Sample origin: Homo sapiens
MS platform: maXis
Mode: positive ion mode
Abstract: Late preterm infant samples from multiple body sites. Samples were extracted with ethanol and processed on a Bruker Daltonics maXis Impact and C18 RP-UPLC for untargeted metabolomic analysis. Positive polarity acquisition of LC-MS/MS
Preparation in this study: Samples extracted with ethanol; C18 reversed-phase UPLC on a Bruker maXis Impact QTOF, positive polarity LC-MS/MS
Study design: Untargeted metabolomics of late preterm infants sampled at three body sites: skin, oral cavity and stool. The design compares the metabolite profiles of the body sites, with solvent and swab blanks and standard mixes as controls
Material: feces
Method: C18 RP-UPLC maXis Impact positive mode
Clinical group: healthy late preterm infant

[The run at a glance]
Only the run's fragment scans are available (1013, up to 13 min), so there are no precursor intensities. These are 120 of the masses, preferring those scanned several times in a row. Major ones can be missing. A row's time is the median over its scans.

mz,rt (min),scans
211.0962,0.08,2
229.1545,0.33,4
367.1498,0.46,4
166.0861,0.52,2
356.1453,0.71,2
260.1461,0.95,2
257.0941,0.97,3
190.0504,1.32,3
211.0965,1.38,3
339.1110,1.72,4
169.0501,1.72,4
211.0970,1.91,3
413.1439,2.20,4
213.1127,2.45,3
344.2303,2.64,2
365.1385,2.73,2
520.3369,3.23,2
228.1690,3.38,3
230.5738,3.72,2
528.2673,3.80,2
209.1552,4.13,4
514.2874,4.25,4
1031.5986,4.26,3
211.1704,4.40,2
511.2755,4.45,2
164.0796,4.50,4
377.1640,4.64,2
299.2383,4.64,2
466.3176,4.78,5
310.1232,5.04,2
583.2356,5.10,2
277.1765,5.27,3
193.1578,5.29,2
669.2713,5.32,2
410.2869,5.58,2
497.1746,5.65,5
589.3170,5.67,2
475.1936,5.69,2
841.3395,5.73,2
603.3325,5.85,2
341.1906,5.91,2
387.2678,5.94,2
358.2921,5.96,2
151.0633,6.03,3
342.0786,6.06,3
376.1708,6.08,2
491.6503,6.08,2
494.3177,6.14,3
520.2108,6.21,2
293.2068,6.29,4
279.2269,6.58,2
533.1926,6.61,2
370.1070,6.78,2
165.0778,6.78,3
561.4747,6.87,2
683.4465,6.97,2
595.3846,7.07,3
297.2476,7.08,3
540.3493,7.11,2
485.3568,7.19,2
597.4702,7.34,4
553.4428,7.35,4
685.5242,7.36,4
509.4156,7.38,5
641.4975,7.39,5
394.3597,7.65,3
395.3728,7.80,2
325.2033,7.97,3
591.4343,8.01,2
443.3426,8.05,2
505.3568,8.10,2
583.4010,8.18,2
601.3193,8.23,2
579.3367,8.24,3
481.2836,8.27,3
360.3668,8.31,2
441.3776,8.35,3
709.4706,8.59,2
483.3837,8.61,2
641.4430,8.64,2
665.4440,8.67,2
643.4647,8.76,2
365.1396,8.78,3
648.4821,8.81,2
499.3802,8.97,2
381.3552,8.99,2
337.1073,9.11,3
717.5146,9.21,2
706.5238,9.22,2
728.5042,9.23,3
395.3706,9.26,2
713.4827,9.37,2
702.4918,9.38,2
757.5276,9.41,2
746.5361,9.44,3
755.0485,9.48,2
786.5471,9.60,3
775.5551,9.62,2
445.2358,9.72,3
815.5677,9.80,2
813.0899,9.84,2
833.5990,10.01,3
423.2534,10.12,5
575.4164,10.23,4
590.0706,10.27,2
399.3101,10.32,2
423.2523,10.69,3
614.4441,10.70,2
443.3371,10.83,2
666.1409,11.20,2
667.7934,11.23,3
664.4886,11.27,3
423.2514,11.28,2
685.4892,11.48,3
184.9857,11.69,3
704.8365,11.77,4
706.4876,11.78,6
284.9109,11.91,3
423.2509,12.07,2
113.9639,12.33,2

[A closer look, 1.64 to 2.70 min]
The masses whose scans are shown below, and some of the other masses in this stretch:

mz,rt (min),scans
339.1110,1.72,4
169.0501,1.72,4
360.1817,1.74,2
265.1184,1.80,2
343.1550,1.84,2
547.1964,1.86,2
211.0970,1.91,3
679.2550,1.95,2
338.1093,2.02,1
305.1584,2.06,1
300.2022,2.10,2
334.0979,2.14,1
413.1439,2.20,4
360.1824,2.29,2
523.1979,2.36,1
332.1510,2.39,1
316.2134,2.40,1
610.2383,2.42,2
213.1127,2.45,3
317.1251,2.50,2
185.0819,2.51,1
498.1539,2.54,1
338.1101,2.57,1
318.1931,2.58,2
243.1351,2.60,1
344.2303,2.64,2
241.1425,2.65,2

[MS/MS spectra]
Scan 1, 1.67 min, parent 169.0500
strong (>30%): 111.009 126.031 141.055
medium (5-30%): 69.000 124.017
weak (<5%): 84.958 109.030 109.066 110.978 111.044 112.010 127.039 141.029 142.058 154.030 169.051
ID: Mass differences fit CO to 141.055. Peaks explained: 141.055 C7H9O3+, 127.039 C6H7O3+, 111.009 C5H3O3+. [M+H]+ of C8H8O4; best candidate, uncertain: 2,6-Dimethoxyquinone, COC1=CC(=O)C=C(OC)C1=O. Confidence 0.60. Class: Organooxygen compounds.
Possible structures for C8H8O4 [M+H]+ (probability): 60% 2,6-Dimethoxyquinone, COC1=CC(=O)C=C(OC)C1=O | 14% 2,5-Dimethoxy-1,4-benzoquinone, COC1=CC(=O)C(OC)=CC1=O | 5% 4,5-dimethoxycyclohexa-3,5-diene-1,2-dione, COC1=CC(=O)C(=O)C=C1OC | 4% 3,5-dimethoxycyclohexa-3,5-diene-1,2-dione, COC1=CC(=O)C(=O)C(OC)=C1 | 17% none of these

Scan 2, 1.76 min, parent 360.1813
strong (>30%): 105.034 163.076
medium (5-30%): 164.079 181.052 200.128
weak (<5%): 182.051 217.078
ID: [M+NH4]+ of C20H22O5; best candidate, uncertain: Di(propylene glycol) dibenzoate, CC(COCC(C)OC(=O)c1ccccc1)OC(=O)c1ccccc1. Confidence 0.61.
Possible structures for C20H22O5 [M+NH4]+ (probability): 61% Di(propylene glycol) dibenzoate, CC(COCC(C)OC(=O)c1ccccc1)OC(=O)c1ccccc1 | 14% 2-(2-benzoyloxypropoxy)propyl benzoate, CC(COC(=O)c1ccccc1)OCC(C)OC(=O)c1ccccc1 | 6% 2-(1-benzoyloxypropan-2-yloxy)propyl benzoate, CC(COC(=O)c1ccccc1)OC(C)COC(=O)c1ccccc1 | 4% 3-(3-benzoyloxypropoxy)propyl benzoate, O=C(OCCCOCCCOC(=O)c1ccccc1)c1ccccc1 | 15% none of these

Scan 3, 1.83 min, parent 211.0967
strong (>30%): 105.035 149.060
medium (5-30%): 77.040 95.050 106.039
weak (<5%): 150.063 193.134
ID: Fragment formulas: 149.060 C9H9O2+, 105.035 C7H5O+. Likely 2-(2-Hydroxyethoxy)ethyl benzoate, O=C(OCCOCCO)c1ccccc1 (C11H14O4, [M+H]+). Confidence 0.75. Class: Benzene and substituted derivatives.
Possible structures for C11H14O4 [M+H]+ (probability): 75% 2-(2-Hydroxyethoxy)ethyl benzoate, O=C(OCCOCCO)c1ccccc1 | 25% none of these

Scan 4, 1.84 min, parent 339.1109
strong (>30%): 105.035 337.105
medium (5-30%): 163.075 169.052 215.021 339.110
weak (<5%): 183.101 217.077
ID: [M+Na]+ of C18H18O5; best candidate, uncertain: Diethylene glycol dibenzoate, O=C(OCCOCCOC(=O)c1ccccc1)c1ccccc1. The selected precursor is its M+2 isotope peak. Confidence 0.69.

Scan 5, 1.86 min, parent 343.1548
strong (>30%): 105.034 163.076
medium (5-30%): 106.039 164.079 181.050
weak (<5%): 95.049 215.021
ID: Fragments: 181.050 C9H9O4+, 163.076 C10H11O2+, 105.034 C7H5O+. [M+H]+ of C20H22O5; best candidate, uncertain: Di(propylene glycol) dibenzoate, CC(COCC(C)OC(=O)c1ccccc1)OC(=O)c1ccccc1. Confidence 0.60.
Possible structures for C20H22O5 [M+H]+ (probability): 60% Di(propylene glycol) dibenzoate, CC(COCC(C)OC(=O)c1ccccc1)OC(=O)c1ccccc1 | 11% 2-(2-benzoyloxypropoxy)propyl benzoate, CC(COC(=O)c1ccccc1)OCC(C)OC(=O)c1ccccc1 | 10% 3-(3-benzoyloxypropoxy)propyl benzoate, O=C(OCCCOCCCOC(=O)c1ccccc1)c1ccccc1 | 9% 2-(1-benzoyloxypropan-2-yloxy)propyl benzoate, CC(COC(=O)c1ccccc1)OC(C)COC(=O)c1ccccc1 | 10% none of these

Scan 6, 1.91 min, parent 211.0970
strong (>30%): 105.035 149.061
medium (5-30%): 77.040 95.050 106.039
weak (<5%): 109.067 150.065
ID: Fragments: 149.061 C9H9O2+, 105.035 C7H5O+, 95.050 C6H7O+, 77.040 C6H5+. Likely 2-(2-Hydroxyethoxy)ethyl benzoate, O=C(OCCOCCO)c1ccccc1 (C11H14O4, [M+H]+). Confidence 0.75. Class: Benzene and substituted derivatives.
Possible structures for C11H14O4 [M+H]+ (probability): 75% 2-(2-Hydroxyethoxy)ethyl benzoate, O=C(OCCOCCO)c1ccccc1 | 25% none of these

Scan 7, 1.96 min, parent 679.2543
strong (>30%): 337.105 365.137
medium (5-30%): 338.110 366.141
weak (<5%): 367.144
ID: Candidate ion formulas, none certain: C40H39O10+, score 0.13. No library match.

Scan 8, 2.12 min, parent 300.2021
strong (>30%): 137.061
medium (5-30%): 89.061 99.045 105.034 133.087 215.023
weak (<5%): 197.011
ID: Assigned product ions: 137.061 C8H9O2+, 133.087 C6H13O3+, 89.061 C4H9O2+. Likely Hexaethylene glycol, OCCOCCOCCOCCOCCOCCO (C12H26O7, [M+NH4]+). Confidence 0.85. Class: Organooxygen compounds.
Possible structures for C12H26O7 [M+NH4]+ (probability): 85% Hexaethylene glycol, OCCOCCOCCOCCOCCOCCO | 15% none of these

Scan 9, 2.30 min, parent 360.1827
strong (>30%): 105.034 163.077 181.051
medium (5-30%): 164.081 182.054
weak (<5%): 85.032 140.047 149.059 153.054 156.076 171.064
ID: [M+NH4]+ of C20H22O5; best candidate, uncertain: Di(propylene glycol) dibenzoate, CC(COCC(C)OC(=O)c1ccccc1)OC(=O)c1ccccc1. Confidence 0.51. Class: Benzene and substituted derivatives. This scan alone may not settle the call.
Possible structures for C20H22O5 [M+NH4]+ (probability): 51% Di(propylene glycol) dibenzoate, CC(COCC(C)OC(=O)c1ccccc1)OC(=O)c1ccccc1 | 5% 2-(2-benzoyloxypropoxy)propyl benzoate, CC(COC(=O)c1ccccc1)OCC(C)OC(=O)c1ccccc1 | 4% 3-(3-benzoyloxypropoxy)propyl benzoate, O=C(OCCCOCCCOC(=O)c1ccccc1)c1ccccc1 | 40% none of these

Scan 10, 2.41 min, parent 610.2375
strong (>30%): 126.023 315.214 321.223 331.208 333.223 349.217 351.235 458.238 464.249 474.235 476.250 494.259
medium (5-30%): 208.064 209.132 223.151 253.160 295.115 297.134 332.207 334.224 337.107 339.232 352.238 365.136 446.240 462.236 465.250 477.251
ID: Ion formula probably C26H44NO11S2+. This ion alone may not settle the call. Confidence 0.73.

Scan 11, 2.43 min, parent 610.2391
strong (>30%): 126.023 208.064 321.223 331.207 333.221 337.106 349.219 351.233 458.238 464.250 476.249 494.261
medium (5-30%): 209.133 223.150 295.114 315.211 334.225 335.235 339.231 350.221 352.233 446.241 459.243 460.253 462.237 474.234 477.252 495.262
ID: C26H44NO11S2+; most likely C26H43NO11S2 as [M+H]+. No structure assigned. This ion alone may not settle the call. Confidence 0.79.

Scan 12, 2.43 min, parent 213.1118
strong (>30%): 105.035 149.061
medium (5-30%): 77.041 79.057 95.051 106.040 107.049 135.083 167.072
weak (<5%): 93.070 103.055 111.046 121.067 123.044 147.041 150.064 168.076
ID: Mass differences fit C2H6O to 167.072. Fragment formulas: 167.072 C9H11O3+, 149.061 C9H9O2+, 105.035 C7H5O+, 95.051 C6H7O+. C11H17O4+; most likely C11H16O4 as [M+H]+. No structure assigned. Confidence 0.86.
Possible structures for C11H16O4 [M+H]+ (probability): 11% 4-(3-hydroxypropyl)-2,6-dimethoxyphenol, COc1cc(CCCO)cc(OC)c1O | 4% 2-[2-hydroxyethoxy(phenyl)methoxy]ethanol, OCCOC(OCCO)c1ccccc1 | 85% none of these

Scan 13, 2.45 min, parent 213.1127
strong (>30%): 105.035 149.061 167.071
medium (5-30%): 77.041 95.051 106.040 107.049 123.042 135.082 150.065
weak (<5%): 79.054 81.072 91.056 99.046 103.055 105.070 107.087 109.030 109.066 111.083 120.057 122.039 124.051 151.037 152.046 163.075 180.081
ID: Mass differences fit C2H6O to 167.071. Assigned product ions: 167.071 C9H11O3+, 149.061 C9H9O2+, 105.035 C7H5O+. C11H17O4+; most likely C11H16O4 as [M+H]+. No structure assigned. Confidence 0.85.
Possible structures for C11H16O4 [M+H]+ (probability): 11% 4-(3-hydroxypropyl)-2,6-dimethoxyphenol, COc1cc(CCCO)cc(OC)c1O | 4% 2-[2-hydroxyethoxy(phenyl)methoxy]ethanol, OCCOC(OCCO)c1ccccc1 | 85% none of these

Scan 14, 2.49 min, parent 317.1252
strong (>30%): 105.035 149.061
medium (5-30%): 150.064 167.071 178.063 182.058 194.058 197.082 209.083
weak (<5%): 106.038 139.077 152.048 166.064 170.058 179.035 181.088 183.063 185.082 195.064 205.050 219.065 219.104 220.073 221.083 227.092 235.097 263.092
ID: C14H21O8+; most likely C14H20O8 as [M+H]+. No structure assigned. This scan alone may not settle the call. Confidence 0.78.

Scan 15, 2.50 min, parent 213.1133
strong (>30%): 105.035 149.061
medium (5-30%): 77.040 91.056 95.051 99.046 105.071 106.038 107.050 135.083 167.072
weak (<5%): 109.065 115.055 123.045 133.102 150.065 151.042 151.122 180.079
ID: Mass differences fit C2H6O to 167.072. C11H17O4+; most likely C11H16O4 as [M+H]+. No structure assigned. This scan alone may not settle the call. Confidence 0.80.
Possible structures for C11H16O4 [M+H]+ (probability): 10% 4-(3-hydroxypropyl)-2,6-dimethoxyphenol, COc1cc(CCCO)cc(OC)c1O | 3% 2-[2-hydroxyethoxy(phenyl)methoxy]ethanol, OCCOC(OCCO)c1ccccc1 | 87% none of these

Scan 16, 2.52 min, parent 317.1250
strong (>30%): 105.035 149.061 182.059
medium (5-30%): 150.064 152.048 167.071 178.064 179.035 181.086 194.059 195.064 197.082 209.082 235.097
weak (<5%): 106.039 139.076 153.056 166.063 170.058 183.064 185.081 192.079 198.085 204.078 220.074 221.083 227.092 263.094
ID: C14H21O8+; most likely C14H20O8 as [M+H]+. No structure assigned. This scan alone may not settle the call. Confidence 0.78.

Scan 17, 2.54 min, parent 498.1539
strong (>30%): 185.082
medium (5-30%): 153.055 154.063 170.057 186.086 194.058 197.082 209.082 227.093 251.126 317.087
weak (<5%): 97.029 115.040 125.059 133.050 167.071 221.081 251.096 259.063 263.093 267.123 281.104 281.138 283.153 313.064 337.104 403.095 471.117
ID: Ion formula probably C19H29N3NaO9S+. This ion alone may not settle the call. Confidence 0.89.

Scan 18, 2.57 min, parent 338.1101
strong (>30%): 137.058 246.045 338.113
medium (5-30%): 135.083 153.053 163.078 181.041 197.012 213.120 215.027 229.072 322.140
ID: Ion formula probably C18H18NaO5+. The selected precursor is its M+1 isotope peak.

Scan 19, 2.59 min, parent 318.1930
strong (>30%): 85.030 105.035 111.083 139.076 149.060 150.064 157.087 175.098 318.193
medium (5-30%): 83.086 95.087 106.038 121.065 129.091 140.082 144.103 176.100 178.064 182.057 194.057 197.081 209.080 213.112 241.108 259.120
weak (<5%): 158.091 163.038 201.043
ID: Mass differences fit C3H9N to 259.120. Assigned product ions: 149.060 C9H9O2+, 85.030 C4H5O2+. Tentatively the lipid CAR 8:1;O2 (C15H27NO6, [M+H]+). Confidence 0.66.

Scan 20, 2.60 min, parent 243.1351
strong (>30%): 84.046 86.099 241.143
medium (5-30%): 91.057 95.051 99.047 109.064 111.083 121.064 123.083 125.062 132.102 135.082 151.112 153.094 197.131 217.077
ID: Mass differences fit CH2O2 to 197.131. C11H19N2O4+; most likely C11H18N2O4 as [M+H]+. No structure assigned. Confidence 0.80. Class: Carboxylic acids and derivatives. This scan alone may not settle the call.
Possible structures for C11H18N2O4 [M+H]+ (probability): 21% Pyroglutamylleucine, CC(C)CC(NC(=O)C1CCC(=O)N1)C(=O)O | 79% none of these

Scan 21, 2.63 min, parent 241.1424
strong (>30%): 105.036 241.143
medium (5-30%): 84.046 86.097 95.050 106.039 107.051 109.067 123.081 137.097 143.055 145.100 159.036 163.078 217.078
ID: Small ions: 86.097 C5H12N+. Commonly read as 86.097 (leucine or isoleucine immonium), though other structures fit. Formula: undetermined. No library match.

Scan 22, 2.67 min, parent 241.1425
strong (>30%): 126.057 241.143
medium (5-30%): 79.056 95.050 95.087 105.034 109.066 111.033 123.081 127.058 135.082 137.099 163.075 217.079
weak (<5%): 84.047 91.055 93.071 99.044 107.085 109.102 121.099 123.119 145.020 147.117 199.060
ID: Small ions: 95.087 C7H11+. Formula: undetermined. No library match.

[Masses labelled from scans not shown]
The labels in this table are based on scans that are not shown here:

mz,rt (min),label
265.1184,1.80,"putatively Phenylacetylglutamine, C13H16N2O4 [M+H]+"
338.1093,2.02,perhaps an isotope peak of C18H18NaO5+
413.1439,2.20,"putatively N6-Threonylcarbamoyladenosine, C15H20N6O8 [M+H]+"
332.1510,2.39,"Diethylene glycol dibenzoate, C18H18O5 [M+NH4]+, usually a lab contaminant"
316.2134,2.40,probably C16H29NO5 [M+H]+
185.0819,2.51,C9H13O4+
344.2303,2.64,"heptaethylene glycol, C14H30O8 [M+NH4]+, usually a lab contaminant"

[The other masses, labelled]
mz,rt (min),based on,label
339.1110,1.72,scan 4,perhaps an isotope peak of C18H18NaO5+
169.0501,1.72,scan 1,"tentatively 2,6-Dimethoxyquinone, C8H8O4 [M+H]+"
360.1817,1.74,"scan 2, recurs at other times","tentatively Di(propylene glycol) dibenzoate, C20H22O5 [M+NH4]+, usually a lab contaminant (perhaps background, or a peak's tail)"
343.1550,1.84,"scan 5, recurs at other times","tentatively Di(propylene glycol) dibenzoate, C20H22O5 [M+H]+, usually a lab contaminant (perhaps background, or a peak's tail)"
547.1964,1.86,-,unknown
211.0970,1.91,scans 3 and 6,"likely 2-(2-Hydroxyethoxy)ethyl benzoate, C11H14O4 [M+H]+, usually a lab contaminant"
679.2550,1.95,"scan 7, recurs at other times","unknown (perhaps background, or a peak's tail)"
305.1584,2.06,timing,"probably [M+Na]+ of the molecule that gives 300.2022 (likely Hexaethylene glycol), usually a lab contaminant"
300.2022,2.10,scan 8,"likely Hexaethylene glycol, C12H26O7 [M+NH4]+, usually a lab contaminant"
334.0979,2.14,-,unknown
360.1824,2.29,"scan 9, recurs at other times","tentatively Di(propylene glycol) dibenzoate, C20H22O5 [M+NH4]+, usually a lab contaminant (perhaps background, or a peak's tail)"
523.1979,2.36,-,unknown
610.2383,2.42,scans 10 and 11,probably C26H43NO11S2 [M+H]+
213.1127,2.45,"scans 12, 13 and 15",probably C11H16O4 [M+H]+
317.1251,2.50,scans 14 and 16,probably C14H20O8 [M+H]+
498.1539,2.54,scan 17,tentatively C19H29N3NaO9S+
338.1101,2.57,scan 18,perhaps an isotope peak of C18H18NaO5+
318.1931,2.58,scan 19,"tentatively CAR 8:1;O2, C15H27NO6 [M+H]+"
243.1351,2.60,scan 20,probably C11H18N2O4 [M+H]+
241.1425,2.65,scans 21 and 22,unknown

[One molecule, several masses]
- At 2.10 min, 2 masses probably come from one molecule, likely Hexaethylene glycol (C12H26O7), usually a lab contaminant: 300.2022 [M+NH4]+ and 305.1584 [M+Na]+.